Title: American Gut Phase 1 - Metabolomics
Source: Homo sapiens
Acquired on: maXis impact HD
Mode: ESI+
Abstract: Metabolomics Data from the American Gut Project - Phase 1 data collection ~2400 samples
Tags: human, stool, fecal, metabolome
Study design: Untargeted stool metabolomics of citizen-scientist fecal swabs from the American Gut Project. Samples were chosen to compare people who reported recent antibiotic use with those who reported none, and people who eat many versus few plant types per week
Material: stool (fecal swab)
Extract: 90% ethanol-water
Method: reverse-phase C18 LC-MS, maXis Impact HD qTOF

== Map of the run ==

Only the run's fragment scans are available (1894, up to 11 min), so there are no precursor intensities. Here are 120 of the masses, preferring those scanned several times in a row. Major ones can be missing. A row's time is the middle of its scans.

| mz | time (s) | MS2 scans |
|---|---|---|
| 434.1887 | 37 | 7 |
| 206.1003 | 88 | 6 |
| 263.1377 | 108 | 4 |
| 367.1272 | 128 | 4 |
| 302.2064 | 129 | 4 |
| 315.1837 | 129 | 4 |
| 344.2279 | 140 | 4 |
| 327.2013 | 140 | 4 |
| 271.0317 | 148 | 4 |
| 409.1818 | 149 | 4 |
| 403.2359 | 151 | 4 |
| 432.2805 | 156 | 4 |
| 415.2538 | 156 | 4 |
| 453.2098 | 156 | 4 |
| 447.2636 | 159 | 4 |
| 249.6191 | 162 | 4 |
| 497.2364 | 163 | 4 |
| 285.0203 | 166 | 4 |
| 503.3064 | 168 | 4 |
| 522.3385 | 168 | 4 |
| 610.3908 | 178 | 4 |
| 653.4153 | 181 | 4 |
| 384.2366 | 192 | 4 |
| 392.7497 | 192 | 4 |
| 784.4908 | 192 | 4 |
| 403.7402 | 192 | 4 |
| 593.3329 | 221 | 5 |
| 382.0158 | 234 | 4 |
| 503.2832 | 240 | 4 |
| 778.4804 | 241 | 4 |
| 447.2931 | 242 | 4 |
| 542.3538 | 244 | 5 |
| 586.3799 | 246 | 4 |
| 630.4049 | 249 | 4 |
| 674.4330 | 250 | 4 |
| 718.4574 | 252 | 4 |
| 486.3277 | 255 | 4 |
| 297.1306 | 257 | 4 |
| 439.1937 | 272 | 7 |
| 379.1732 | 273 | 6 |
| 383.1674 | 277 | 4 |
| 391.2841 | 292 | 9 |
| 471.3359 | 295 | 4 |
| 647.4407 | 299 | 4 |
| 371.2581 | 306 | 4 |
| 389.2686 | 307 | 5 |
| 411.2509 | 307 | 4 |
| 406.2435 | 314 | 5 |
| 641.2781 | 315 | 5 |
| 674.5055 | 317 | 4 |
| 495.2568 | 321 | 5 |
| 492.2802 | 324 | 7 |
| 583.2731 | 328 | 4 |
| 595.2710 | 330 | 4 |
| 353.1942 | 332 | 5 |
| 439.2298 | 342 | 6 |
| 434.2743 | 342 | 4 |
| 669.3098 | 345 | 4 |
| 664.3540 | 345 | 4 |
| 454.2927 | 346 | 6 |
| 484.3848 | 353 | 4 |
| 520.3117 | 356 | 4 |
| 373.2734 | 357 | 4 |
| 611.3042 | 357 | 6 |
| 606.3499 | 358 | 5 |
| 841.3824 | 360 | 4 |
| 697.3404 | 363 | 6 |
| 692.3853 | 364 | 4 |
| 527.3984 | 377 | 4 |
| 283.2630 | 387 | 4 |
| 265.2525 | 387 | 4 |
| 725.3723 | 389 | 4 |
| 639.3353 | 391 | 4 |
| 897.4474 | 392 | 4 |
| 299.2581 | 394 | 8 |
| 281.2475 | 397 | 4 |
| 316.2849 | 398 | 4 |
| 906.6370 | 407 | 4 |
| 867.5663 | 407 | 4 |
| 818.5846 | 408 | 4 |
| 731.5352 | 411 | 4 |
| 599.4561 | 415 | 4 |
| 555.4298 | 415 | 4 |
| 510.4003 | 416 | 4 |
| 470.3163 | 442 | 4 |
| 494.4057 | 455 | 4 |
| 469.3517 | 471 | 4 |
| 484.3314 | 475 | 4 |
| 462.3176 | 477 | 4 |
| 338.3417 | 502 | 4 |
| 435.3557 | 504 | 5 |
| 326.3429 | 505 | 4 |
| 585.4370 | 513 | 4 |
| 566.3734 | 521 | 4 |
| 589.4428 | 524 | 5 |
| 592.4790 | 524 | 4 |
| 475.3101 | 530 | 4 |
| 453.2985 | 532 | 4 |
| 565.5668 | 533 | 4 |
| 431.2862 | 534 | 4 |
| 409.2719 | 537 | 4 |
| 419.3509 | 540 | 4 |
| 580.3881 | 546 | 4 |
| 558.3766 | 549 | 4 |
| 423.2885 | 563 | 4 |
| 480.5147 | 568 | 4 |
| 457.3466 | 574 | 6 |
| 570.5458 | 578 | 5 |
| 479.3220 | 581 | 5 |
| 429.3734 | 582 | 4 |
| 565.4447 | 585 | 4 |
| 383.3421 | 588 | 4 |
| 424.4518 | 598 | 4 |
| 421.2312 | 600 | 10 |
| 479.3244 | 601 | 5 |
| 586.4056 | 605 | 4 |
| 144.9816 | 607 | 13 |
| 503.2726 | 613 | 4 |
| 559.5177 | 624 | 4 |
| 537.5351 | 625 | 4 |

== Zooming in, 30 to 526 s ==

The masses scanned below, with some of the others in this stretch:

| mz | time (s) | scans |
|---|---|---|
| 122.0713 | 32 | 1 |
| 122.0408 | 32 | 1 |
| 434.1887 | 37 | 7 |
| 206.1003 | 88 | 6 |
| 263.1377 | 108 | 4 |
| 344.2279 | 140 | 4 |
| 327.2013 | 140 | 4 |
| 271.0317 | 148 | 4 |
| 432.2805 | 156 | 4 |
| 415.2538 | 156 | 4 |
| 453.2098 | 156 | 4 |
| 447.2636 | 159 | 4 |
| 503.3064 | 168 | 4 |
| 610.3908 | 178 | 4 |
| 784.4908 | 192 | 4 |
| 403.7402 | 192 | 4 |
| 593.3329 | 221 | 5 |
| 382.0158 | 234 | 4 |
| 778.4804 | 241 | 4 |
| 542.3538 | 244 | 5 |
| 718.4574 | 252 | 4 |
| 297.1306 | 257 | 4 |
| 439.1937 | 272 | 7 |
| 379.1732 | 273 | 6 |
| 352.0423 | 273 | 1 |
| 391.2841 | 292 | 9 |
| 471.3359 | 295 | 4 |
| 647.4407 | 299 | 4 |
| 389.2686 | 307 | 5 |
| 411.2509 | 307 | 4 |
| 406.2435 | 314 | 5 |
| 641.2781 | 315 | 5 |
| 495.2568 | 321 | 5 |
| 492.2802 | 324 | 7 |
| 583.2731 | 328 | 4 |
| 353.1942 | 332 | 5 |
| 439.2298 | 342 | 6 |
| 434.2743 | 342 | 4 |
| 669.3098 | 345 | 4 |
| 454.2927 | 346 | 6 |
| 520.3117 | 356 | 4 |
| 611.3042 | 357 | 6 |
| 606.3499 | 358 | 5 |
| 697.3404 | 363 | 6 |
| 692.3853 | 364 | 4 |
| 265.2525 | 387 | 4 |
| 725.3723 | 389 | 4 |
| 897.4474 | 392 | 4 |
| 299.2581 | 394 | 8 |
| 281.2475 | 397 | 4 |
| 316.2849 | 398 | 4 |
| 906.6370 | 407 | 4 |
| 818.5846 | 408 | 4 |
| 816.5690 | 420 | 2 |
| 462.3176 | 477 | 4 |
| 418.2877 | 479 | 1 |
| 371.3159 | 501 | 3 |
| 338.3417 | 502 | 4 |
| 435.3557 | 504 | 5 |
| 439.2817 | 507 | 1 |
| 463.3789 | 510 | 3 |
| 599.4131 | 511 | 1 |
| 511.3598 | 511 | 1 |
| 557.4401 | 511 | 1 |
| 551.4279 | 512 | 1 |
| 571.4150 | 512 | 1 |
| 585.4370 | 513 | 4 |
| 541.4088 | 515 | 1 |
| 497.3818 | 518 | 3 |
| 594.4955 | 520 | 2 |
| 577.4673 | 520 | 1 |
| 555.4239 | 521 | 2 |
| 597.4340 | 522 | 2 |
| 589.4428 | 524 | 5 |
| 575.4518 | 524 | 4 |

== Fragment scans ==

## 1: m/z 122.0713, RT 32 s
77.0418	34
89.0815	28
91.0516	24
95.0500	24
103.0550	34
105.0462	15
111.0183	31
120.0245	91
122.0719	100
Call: No formula scored well. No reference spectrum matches.

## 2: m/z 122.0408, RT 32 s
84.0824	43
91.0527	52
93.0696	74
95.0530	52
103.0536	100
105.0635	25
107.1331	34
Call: No formula scored well. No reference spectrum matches.

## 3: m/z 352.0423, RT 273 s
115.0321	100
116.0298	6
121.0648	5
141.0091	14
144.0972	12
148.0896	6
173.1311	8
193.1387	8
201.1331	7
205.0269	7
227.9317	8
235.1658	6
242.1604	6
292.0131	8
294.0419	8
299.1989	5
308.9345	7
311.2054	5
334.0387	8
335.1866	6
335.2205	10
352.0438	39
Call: Peaks explained: 205.0269 C6H9N2O4S+, 121.0648 C8H9O+, 115.0321 C4H7N2S+. [M+H]+ of C14H13N3O4S2; best candidate, uncertain: Meloxicam, Cc1cnc(NC(=O)C2=C(O)c3ccccc3S(=O)(=O)N2C)s1. Class: Benzothiazines.
Ranked candidates for C14H13N3O4S2 [M+H]+:
- Meloxicam, Cc1cnc(NC(=O)C2=C(O)c3ccccc3S(=O)(=O)N2C)s1 (0.83)
- not listed (0.17)

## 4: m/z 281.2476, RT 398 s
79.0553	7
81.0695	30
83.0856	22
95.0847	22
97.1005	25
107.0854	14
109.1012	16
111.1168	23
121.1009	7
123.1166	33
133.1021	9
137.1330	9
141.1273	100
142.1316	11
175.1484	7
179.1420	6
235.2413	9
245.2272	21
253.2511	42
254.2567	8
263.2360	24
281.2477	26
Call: Fragment formulas: 253.2511 C17H33O+, 141.1273 C9H17O+, 123.1166 C9H15+. Composition C18H33O2+; not identified further.

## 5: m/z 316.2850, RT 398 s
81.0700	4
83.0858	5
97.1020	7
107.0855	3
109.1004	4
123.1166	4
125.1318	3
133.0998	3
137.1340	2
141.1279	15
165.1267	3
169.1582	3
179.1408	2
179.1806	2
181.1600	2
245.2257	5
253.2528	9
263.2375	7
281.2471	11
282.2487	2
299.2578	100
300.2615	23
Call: Assigned ions: 299.2578 C18H35O3+, 281.2471 C18H33O2+, 253.2528 C17H33O+, 141.1279 C9H17O+. Composition C18H38NO3+; not identified further. Class: Fatty Acyls.

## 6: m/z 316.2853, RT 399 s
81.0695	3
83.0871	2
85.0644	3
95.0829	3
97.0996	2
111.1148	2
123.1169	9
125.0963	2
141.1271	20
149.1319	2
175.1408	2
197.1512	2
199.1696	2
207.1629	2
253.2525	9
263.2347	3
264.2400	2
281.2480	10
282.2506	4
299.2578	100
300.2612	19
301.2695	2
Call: Assigned ions: 299.2578 C18H35O3+, 281.2480 C18H33O2+, 253.2525 C17H33O+, 141.1271 C9H17O+. Likely formula C18H34O3 ([M+NH4]+, ion C18H38NO3+). Class: Fatty Acyls.
Ranked candidates for C18H34O3 [M+NH4]+:
- 10-Oxooctadecanoic acid, CCCCCCCCC(=O)CCCCCCCCC(=O)O (0.28)
- FA 18:1+1O, CCCCCCCCC1OC1CCCCCCCC(=O)O (0.05)
- not listed (0.67)

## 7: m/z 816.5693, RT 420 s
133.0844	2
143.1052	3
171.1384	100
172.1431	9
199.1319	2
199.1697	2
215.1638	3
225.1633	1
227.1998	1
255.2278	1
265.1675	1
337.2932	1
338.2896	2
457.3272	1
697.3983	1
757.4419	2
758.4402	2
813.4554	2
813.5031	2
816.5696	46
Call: Likely formula C40H78O15 ([M+NH4]+, ion C40H82NO15+).
Ranked candidates for C40H78O15 [M+NH4]+:
- CCCCCCCC(=O)OCCOCCOCCOCCOCCOCCOCCOCCOCCOCCOCCOCCOC(=O)CCCCCCC (0.43)
- CCCCCCCCCC(=O)OCCOCCOCCOCCOCCOCCOCCOCCOCCOCCOCCOCCOC(=O)CCCCC (0.12)
- CCCCC(CC)C(=O)OCCOCCOCCOCCOCCOCCOCCOCCOCCOCCOCCOCCOC(=O)C(CC)CCCC (0.11)
- CCCCCCCC(=O)OCCOCCOCCOCCOCCOCCOCCOCCOCCOCCOCCOCCOC(=O)C(CC)CCCC (0.09)
- not listed (0.25)

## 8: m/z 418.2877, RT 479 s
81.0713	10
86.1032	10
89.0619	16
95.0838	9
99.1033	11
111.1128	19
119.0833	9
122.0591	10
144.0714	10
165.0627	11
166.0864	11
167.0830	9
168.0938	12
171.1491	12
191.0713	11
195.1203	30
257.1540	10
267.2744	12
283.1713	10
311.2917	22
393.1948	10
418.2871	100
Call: Small ions: 171.1491 C9H19N2O+. No formula scored well. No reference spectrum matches.

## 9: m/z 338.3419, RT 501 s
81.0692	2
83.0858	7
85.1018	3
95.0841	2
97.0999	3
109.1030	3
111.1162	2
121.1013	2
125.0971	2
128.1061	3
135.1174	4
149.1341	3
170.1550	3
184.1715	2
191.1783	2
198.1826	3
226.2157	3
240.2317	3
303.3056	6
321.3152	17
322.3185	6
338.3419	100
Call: Assigned ions: 321.3152 C22H41O+, 83.0858 C6H11+. Likely formula C22H43NO ([M+H]+, ion C22H44NO+). Class: Fatty Acyls.

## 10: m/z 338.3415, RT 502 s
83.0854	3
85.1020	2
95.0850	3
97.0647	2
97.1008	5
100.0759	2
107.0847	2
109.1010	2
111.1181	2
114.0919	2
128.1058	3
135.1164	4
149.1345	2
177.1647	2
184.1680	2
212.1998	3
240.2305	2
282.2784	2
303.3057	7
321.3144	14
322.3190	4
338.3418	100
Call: Peaks explained: 321.3144 C22H41O+, 303.3057 C22H39+, 135.1164 C10H15+, 128.1058 C7H14NO+, 97.1008 C7H13+, 83.0854 C6H11+. Likely formula C22H43NO ([M+H]+, ion C22H44NO+). Class: Fatty Acyls.

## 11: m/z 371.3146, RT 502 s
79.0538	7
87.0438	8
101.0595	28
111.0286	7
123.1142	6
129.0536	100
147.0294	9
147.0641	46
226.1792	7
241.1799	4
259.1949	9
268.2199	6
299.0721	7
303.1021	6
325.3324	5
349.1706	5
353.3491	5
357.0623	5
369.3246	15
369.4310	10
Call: Assigned product ions: 241.1799 C14H25O3+, 147.0641 C6H11O4+, 129.0536 C6H9O3+, 101.0595 C5H9O2+, 87.0438 C4H7O2+, 79.0538 C6H7+. Composition C22H43O4+; not identified further.

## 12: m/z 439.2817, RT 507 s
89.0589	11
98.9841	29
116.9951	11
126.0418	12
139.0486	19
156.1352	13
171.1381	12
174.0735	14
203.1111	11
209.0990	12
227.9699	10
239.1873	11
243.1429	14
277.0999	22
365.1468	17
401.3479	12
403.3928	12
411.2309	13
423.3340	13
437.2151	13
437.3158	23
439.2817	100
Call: Small ions: 171.1381 C10H19O2+, 89.0589 C4H9O2+. Possible markers: 89.0589 (polyethylene glycol unit). No formula scored well. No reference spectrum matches.

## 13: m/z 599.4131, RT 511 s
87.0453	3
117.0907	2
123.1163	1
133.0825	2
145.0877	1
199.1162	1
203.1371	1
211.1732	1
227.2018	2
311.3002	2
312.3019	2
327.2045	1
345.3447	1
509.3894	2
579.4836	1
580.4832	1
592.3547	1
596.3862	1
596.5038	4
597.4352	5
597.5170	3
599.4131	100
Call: Tentative composition C33H59O9+. A better scan would help confirm this.

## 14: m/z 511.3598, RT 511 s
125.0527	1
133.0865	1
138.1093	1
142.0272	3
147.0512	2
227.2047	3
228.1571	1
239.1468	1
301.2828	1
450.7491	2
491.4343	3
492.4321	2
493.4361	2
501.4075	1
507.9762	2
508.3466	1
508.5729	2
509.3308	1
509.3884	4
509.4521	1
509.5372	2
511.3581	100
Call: Tentative composition C27H52NaO7+. Another ion of the same compound would help confirm this.

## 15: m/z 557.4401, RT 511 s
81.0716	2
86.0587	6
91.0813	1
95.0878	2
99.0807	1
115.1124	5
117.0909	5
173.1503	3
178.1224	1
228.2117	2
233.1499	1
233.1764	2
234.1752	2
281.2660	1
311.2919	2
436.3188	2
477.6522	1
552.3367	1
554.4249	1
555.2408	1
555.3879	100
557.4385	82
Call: Tentative composition C30H62NaO7+. Another ion of the same compound would help confirm this.

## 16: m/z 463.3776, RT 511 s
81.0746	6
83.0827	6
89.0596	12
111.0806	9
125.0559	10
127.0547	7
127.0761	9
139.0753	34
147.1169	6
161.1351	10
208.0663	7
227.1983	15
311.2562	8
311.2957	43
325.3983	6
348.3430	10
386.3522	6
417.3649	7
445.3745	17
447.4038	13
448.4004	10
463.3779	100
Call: Tentative composition C29H51O4+. A better scan would help confirm this.

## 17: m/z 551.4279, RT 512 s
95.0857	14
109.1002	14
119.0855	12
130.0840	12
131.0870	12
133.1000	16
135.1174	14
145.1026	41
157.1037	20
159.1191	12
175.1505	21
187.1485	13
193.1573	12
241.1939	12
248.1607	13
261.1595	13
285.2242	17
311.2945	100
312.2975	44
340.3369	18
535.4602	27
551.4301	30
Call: Composition C40H55O+; not identified further. A better scan would help confirm this. Some main peaks are unassigned, so the spectrum may be mixed.

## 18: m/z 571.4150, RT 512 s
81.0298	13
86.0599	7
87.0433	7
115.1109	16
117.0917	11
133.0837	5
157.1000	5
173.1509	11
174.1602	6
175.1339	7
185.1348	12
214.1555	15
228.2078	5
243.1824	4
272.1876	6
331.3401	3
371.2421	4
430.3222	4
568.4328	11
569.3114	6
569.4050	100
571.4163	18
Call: Small ions: 174.1602 C8H20N3O+, 157.1000 C12H13+, 117.0917 C6H13O2+, 87.0433 C4H7O2+, 86.0599 C4H8NO+. No formula scored well. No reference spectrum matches.

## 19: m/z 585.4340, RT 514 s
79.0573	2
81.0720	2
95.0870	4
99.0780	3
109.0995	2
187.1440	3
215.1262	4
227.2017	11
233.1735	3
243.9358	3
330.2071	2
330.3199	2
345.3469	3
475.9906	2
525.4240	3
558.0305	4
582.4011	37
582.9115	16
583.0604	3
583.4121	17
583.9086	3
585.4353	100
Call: Tentative composition C31H62NaO8+. A better scan would help confirm this.

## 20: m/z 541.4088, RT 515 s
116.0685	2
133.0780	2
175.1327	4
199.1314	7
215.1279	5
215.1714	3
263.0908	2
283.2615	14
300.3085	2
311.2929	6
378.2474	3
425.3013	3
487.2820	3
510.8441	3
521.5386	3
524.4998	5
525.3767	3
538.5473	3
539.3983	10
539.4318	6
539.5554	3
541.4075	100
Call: Tentative composition C29H58NaO7+. Another ion of the same compound would help confirm this.

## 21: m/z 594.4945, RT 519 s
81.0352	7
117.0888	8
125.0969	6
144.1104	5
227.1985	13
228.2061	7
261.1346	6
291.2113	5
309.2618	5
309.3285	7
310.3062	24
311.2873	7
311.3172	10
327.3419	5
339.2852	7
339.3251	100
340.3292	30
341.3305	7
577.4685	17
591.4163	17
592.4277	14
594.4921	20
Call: Mass differences fit NH3 to 577.4685. Tentative composition C32H68NO8+. Another ion of the same compound would help confirm this. Some main peaks are unassigned, so the spectrum may be mixed.

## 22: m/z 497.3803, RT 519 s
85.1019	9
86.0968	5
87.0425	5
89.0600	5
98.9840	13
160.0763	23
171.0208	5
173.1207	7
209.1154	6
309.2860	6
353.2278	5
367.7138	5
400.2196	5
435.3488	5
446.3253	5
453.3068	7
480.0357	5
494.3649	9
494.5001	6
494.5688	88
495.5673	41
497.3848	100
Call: Small ions: 89.0600 C4H9O2+, 86.0968 C5H12N+, 85.1019 C6H13+. No formula scored well. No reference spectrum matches.

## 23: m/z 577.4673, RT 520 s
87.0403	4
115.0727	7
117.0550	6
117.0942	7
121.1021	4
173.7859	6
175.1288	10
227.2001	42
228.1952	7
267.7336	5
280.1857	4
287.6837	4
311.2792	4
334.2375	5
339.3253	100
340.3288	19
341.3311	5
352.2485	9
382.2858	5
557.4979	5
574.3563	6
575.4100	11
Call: Assigned product ions: 339.3253 C22H43O2+, 227.2001 C14H27O2+, 117.0550 C5H9O3+. Tentative composition C32H65O8+.

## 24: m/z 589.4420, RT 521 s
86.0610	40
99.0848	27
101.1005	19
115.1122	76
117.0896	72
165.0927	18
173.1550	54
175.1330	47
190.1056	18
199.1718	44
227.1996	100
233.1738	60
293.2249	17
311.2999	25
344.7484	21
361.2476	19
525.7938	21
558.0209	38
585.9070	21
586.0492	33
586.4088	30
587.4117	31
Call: Tentative composition C36H61O6+. A better scan would help confirm this.

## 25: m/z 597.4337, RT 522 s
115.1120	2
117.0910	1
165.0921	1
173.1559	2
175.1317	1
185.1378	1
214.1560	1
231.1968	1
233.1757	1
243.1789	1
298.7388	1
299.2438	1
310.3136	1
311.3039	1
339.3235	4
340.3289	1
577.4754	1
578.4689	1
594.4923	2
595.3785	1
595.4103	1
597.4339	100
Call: Tentative composition C32H62NaO8+. Another ion of the same compound would help confirm this.

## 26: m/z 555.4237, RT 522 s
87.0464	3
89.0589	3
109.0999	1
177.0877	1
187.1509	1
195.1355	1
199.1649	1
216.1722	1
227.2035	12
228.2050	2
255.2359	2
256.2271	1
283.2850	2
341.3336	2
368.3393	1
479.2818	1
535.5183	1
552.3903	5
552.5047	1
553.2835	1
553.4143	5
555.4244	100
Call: Tentative composition C30H60NaO7+.

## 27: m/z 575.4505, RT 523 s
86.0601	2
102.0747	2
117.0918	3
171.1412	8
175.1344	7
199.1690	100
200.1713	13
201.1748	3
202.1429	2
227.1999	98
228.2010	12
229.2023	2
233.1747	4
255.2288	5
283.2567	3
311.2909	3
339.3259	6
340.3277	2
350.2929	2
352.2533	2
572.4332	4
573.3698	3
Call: Tentative composition C32H63O8+. A better scan would help confirm this.

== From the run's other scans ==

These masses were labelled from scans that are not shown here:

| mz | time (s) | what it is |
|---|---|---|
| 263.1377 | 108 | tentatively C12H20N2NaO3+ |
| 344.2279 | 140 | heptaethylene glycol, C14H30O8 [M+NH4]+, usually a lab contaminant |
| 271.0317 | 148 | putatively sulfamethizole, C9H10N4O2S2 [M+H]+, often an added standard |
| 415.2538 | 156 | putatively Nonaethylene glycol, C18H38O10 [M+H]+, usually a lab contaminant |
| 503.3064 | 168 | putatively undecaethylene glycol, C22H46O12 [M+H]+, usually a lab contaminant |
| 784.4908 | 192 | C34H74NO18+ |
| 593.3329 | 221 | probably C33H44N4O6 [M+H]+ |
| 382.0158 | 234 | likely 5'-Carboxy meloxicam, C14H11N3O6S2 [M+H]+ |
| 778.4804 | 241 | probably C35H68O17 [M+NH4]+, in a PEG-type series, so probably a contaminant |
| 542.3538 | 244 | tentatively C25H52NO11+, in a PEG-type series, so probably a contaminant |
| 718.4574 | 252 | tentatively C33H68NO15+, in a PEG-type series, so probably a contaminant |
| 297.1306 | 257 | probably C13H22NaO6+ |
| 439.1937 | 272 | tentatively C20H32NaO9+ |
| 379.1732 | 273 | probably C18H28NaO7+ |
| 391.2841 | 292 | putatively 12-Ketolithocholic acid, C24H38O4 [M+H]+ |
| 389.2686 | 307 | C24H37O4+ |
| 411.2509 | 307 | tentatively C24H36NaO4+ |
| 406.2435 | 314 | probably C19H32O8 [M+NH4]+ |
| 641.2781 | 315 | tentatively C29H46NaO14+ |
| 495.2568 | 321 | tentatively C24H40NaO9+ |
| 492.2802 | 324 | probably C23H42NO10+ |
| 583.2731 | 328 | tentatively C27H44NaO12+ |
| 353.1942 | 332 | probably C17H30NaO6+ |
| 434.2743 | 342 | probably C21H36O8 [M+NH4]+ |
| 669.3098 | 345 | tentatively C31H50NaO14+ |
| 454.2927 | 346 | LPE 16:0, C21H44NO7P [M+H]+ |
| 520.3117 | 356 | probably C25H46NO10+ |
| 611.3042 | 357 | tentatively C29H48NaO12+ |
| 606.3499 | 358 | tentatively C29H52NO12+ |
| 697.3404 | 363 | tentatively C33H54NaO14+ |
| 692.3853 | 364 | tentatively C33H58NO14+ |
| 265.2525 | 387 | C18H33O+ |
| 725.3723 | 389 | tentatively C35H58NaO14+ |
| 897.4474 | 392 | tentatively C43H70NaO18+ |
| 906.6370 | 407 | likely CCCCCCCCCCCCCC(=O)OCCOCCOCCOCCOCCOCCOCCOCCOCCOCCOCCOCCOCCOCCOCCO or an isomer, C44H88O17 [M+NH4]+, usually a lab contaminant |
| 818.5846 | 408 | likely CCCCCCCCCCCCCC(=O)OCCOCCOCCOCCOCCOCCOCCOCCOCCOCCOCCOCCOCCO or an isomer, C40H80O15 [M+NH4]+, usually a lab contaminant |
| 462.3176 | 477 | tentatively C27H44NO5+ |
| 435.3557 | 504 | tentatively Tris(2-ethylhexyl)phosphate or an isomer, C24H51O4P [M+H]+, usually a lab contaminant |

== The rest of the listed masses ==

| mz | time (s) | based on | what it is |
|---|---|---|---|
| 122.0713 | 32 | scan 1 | not assigned |
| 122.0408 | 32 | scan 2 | not assigned |
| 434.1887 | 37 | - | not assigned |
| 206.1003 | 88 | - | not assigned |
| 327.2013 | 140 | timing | probably [M+H]+ of the molecule that gives 344.2279 (heptaethylene glycol), usually a lab contaminant |
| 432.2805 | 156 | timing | probably [M+NH4]+ of the molecule that gives 415.2538 (putatively Nonaethylene glycol), usually a lab contaminant |
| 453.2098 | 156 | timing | probably [M+K]+ of the molecule that gives 415.2538 (putatively Nonaethylene glycol), usually a lab contaminant |
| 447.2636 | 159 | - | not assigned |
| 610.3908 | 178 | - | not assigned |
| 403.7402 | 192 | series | probably a PEG-type polymer or detergent, in a series 44.026 Da apart in neutral mass |
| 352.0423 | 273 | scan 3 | tentatively Meloxicam, C14H13N3O4S2 [M+H]+ |
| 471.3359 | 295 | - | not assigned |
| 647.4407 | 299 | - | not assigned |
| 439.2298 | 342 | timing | probably [M+Na]+ of the molecule that gives 434.2743 (C21H36O8) |
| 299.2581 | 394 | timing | probably [M+H]+ of the molecule that gives 316.2849 (C18H34O3) |
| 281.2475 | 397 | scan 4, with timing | probably [M+H-H2O]+ of the molecule that gives 316.2849 (C18H34O3) |
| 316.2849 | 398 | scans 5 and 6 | probably C18H34O3 [M+NH4]+ |
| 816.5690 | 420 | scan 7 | probably C40H78O15 [M+NH4]+ |
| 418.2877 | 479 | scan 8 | not assigned |
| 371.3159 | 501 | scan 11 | C22H43O4+ |
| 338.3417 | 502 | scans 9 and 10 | probably C22H43NO [M+H]+ |
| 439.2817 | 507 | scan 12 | not assigned |
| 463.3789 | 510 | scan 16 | tentatively C29H51O4+ |
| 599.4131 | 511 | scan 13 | tentatively C33H59O9+ |
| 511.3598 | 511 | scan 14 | tentatively C27H52NaO7+ |
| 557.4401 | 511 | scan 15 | tentatively C30H62NaO7+ |
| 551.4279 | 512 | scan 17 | probably C40H55O+ (the spectrum may be mixed) |
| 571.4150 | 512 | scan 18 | not assigned |
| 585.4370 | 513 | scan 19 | tentatively C31H62NaO8+ |
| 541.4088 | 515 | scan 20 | tentatively C29H58NaO7+ |
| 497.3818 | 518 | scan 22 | not assigned |
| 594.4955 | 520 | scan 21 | tentatively C32H68NO8+ (the spectrum may be mixed) |
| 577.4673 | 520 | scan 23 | tentatively C32H65O8+ |
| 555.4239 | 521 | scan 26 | tentatively C30H60NaO7+ |
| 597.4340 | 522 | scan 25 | tentatively C32H62NaO8+ |
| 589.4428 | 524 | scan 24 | tentatively C36H61O6+ |
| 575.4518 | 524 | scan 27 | tentatively C32H63O8+ |

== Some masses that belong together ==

- At 140 s, 2 masses probably come from one molecule, heptaethylene glycol (C14H30O8), usually a lab contaminant: 344.2279 [M+NH4]+ and 327.2013 [M+H]+.
- At 156 s, 3 masses probably come from one molecule, putatively Nonaethylene glycol (C18H38O10), usually a lab contaminant: 415.2538 [M+H]+, 432.2805 [M+NH4]+ and 453.2098 [M+K]+.
- At 342 s, 2 masses probably come from one molecule, C21H36O8: 434.2743 [M+NH4]+ and 439.2298 [M+Na]+.
- At 398 s, 3 masses probably come from one molecule, C18H34O3: 316.2849 [M+NH4]+, 299.2581 [M+H]+ and 281.2475 [M+H-H2O]+.